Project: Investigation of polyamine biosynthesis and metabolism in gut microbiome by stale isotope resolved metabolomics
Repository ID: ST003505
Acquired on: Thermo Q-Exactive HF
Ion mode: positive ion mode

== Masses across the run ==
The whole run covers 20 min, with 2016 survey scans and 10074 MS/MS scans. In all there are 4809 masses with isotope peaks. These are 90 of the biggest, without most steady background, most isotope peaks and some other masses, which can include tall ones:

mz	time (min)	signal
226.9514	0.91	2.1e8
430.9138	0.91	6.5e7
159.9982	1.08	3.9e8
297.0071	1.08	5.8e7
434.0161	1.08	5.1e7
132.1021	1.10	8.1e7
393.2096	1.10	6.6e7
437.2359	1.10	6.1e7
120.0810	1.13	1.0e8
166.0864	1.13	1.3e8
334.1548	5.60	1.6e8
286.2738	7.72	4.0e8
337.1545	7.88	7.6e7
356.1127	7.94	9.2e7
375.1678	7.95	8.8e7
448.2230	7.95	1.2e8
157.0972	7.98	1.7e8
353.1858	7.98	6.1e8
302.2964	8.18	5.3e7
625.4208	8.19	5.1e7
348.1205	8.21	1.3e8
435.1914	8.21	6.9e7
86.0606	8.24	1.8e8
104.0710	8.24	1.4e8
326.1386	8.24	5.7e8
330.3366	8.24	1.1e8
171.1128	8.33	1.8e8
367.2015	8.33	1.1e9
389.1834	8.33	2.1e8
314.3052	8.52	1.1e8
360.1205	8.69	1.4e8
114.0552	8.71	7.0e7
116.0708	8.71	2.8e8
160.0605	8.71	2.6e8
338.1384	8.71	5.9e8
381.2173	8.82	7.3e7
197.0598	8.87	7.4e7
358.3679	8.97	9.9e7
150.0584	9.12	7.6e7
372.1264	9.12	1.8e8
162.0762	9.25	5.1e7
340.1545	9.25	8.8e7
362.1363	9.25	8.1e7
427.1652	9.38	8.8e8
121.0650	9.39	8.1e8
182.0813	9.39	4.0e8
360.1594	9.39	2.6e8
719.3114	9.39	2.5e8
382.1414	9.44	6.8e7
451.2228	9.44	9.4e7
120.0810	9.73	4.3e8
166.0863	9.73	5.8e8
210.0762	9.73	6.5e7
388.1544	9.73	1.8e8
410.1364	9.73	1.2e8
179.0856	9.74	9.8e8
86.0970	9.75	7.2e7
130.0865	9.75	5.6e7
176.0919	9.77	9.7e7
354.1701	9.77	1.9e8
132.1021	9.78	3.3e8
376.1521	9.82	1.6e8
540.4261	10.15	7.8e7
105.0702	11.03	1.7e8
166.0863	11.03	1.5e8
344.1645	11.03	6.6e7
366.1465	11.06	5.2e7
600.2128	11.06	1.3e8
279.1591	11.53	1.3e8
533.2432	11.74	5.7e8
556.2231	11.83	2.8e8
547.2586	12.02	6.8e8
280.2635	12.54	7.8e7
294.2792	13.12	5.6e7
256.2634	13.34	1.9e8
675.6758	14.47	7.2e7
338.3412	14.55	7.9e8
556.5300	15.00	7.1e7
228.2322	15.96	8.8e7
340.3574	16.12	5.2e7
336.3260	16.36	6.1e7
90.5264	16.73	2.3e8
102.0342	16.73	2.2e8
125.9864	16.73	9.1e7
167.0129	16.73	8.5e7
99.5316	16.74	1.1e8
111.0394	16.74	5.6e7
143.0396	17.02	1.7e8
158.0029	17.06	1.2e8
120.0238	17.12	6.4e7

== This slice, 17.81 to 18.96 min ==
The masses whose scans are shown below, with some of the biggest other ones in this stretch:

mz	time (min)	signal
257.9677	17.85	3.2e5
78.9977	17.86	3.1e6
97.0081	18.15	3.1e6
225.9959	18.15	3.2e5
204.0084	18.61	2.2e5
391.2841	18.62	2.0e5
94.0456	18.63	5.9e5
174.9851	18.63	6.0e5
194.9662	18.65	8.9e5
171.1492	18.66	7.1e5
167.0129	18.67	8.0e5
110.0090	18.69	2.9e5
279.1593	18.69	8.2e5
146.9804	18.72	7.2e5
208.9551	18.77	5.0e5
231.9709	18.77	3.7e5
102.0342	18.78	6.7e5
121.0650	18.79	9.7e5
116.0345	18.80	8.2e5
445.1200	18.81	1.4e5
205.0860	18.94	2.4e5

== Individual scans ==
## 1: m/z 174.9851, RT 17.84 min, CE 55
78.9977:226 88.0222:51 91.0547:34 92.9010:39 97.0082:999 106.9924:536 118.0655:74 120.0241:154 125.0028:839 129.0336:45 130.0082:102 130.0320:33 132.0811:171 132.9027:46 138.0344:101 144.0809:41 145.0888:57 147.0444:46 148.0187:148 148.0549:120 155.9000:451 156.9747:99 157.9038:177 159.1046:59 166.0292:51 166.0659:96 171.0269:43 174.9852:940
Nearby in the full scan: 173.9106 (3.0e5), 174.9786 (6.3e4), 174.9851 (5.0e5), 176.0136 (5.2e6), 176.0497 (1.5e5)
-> Not annotated.

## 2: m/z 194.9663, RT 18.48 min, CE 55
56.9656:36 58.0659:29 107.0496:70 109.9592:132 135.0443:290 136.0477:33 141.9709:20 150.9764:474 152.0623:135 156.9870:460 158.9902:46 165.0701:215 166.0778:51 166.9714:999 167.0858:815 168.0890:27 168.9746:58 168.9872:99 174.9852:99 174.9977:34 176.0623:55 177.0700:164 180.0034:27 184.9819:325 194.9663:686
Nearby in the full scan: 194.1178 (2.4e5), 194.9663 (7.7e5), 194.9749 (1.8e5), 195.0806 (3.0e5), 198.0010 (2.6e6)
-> Neutral losses: CO to 166.9714, CO2 to 150.9764.

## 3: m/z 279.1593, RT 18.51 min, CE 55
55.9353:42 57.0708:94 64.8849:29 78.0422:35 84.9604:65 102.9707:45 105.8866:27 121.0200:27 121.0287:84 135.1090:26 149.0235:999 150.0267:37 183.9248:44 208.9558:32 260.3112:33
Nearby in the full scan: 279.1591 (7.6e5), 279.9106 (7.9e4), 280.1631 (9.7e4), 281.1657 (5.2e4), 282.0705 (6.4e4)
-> Tentatively Dibutyl phthalate, CCCCOC(=O)c1ccccc1C(=O)OCCCC or a related isomer (C16H22O4, [M+H]+). This scan alone may not settle the call. (p = 0.57).
Peaks: 57.0708 = C4H9+; 121.0287 = C7H5O2+; 149.0235 = C8H5O3+

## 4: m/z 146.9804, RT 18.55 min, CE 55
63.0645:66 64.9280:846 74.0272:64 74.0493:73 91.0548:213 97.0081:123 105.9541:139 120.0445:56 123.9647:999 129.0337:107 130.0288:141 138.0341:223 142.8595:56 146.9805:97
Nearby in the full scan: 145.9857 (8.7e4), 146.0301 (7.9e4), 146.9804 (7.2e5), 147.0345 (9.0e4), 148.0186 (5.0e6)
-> Reads as inorganic or metal-containing ion. (p = 0.80)

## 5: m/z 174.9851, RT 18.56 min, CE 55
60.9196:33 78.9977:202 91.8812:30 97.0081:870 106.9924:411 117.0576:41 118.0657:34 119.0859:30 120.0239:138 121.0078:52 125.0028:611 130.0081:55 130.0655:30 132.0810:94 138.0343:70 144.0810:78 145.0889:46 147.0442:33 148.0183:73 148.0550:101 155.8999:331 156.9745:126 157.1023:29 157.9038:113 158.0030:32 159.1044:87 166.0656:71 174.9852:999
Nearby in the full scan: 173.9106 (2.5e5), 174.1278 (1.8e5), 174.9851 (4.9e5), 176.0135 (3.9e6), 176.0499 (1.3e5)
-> Neutral losses: H2O to 156.9745.

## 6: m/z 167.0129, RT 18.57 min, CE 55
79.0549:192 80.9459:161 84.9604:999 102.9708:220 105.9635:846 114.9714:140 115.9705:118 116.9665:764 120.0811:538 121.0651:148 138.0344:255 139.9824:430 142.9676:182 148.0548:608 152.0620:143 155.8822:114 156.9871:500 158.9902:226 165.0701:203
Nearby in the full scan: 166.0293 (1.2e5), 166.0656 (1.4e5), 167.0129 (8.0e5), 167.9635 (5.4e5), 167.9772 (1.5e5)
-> Reads as inorganic or metal-containing ion. (p = 0.80)

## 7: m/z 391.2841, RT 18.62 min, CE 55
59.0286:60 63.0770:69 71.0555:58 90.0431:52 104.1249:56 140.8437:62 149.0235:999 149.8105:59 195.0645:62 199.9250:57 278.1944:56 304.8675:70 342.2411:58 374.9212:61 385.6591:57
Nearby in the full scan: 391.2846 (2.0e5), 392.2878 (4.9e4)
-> Ion formula probably C24H39O4+. (p = 0.76).
Peaks: 149.0235 = C8H5O3+

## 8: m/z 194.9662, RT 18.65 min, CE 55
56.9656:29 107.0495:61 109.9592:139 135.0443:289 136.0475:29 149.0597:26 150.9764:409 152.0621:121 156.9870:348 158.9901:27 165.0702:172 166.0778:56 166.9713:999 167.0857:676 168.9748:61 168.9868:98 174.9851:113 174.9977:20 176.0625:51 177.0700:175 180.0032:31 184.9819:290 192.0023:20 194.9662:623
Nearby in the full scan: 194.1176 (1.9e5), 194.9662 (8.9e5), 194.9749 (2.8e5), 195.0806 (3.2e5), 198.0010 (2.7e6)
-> Neutral losses: CO to 166.9713, CO2 to 150.9764.

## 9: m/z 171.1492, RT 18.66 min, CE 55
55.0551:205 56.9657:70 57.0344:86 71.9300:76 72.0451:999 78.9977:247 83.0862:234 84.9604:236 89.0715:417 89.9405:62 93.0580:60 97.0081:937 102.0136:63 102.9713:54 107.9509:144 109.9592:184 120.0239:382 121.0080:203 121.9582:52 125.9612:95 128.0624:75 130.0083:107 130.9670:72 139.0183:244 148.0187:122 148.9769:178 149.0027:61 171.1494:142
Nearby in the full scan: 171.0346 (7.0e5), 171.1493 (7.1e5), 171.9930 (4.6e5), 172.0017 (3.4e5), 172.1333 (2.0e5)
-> Likely formula C9H18N2O ([M+H]+, ion C9H19N2O+). Some main peaks are unassigned, so the spectrum may be mixed. The spectrum may be mixed.

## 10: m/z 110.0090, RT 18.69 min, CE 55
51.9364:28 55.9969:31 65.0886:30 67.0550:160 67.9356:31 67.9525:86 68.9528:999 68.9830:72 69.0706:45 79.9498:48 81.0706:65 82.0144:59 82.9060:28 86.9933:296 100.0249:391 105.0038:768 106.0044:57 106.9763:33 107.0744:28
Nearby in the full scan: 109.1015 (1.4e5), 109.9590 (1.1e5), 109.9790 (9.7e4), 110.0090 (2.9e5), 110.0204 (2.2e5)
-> Unassigned. The spectrum may be mixed.

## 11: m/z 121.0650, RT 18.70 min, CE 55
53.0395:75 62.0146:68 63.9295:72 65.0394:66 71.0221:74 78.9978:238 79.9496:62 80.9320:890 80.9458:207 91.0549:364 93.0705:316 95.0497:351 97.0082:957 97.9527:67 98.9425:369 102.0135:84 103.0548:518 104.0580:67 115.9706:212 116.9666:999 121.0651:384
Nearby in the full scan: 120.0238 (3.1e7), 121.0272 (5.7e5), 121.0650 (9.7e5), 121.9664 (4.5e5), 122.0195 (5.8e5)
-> Ion formula C8H9O+; adduct and structure open. Some main peaks are unassigned, so the spectrum may be mixed.

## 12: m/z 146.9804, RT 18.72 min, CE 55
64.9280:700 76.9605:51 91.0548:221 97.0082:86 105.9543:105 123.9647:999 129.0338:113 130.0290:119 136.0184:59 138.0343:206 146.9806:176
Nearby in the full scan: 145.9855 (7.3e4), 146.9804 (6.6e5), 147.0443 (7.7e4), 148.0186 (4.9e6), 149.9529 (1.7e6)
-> Reads as inorganic or metal-containing ion. (p = 0.80)

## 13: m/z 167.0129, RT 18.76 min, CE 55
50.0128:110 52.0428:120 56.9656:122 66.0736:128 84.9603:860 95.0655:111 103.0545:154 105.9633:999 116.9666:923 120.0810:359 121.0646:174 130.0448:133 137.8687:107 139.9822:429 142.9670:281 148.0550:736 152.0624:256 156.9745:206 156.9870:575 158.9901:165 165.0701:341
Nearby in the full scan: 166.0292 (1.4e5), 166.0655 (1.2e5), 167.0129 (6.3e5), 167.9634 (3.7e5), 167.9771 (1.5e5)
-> Reads as inorganic or metal-containing ion. (p = 0.80)

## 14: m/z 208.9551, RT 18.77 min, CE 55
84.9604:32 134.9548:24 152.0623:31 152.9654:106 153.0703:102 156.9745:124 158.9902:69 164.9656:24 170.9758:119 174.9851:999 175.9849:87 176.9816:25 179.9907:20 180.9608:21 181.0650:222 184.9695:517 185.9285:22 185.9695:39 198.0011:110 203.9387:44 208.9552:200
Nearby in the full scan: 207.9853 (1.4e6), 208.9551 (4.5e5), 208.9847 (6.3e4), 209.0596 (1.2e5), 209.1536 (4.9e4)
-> Reads as inorganic or metal-containing ion. (p = 0.80)

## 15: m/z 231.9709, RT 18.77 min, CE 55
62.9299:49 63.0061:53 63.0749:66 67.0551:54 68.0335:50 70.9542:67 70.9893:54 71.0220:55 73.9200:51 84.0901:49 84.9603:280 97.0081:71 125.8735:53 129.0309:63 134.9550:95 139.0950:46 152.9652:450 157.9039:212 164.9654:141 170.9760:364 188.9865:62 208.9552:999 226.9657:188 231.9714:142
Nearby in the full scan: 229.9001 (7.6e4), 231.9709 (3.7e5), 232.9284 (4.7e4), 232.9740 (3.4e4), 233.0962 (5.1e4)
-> Reads as inorganic or metal-containing ion. (p = 0.80)

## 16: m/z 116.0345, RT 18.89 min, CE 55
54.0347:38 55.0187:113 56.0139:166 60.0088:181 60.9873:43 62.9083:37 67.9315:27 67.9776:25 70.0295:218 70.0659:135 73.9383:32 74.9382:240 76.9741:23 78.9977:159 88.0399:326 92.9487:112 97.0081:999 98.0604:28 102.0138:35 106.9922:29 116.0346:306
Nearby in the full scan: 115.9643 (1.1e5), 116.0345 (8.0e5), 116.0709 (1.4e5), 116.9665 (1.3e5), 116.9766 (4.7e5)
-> Ion formula probably C4H6NO3+. The call may need more than this one scan. Some main peaks are unassigned, so the spectrum may be mixed.

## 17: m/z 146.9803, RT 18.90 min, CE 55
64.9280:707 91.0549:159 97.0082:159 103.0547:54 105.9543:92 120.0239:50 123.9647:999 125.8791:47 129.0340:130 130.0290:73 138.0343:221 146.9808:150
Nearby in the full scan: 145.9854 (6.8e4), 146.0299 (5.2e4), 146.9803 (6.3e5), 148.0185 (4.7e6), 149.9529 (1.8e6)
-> Reads as inorganic or metal-containing ion. (p = 0.80)

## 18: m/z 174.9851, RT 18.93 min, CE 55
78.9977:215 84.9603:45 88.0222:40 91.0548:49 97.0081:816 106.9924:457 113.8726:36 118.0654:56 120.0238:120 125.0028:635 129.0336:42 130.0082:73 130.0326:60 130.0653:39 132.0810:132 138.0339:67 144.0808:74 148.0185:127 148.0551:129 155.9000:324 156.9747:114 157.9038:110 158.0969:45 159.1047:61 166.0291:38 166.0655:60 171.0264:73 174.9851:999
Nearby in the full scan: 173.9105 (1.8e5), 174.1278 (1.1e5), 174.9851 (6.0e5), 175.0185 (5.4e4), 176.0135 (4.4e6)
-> Neutral losses: H2O to 156.9747.

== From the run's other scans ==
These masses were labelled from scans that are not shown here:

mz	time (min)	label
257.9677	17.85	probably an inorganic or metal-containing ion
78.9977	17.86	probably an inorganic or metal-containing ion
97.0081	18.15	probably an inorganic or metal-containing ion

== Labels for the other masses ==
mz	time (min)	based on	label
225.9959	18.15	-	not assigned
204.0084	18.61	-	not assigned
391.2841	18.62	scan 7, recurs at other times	tentatively C24H39O4+ (perhaps background, or a peak's tail)
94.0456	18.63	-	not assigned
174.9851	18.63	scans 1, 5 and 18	not assigned
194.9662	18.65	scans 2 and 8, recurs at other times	not assigned (perhaps background, or a peak's tail)
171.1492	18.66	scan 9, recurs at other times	probably C9H18N2O [M+H]+ (the spectrum may be mixed) (perhaps background, or a peak's tail)
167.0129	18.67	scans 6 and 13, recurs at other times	probably an inorganic or metal-containing ion (perhaps background, or a peak's tail)
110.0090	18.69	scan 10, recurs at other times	not assigned (perhaps background, or a peak's tail)
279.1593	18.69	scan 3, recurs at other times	tentatively Dibutyl phthalate or an isomer, C16H22O4 [M+H]+, usually a lab contaminant (perhaps background, or a peak's tail)
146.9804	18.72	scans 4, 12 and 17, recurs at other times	probably an inorganic or metal-containing ion (perhaps background, or a peak's tail)
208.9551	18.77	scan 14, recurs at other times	probably an inorganic or metal-containing ion (perhaps background, or a peak's tail)
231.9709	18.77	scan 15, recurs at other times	probably an inorganic or metal-containing ion (perhaps background, or a peak's tail)
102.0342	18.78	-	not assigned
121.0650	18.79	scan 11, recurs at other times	probably C8H9O+ (the spectrum may be mixed) (perhaps background, or a peak's tail)
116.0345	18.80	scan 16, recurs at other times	tentatively C4H6NO3+ (the spectrum may be mixed) (perhaps background, or a peak's tail)
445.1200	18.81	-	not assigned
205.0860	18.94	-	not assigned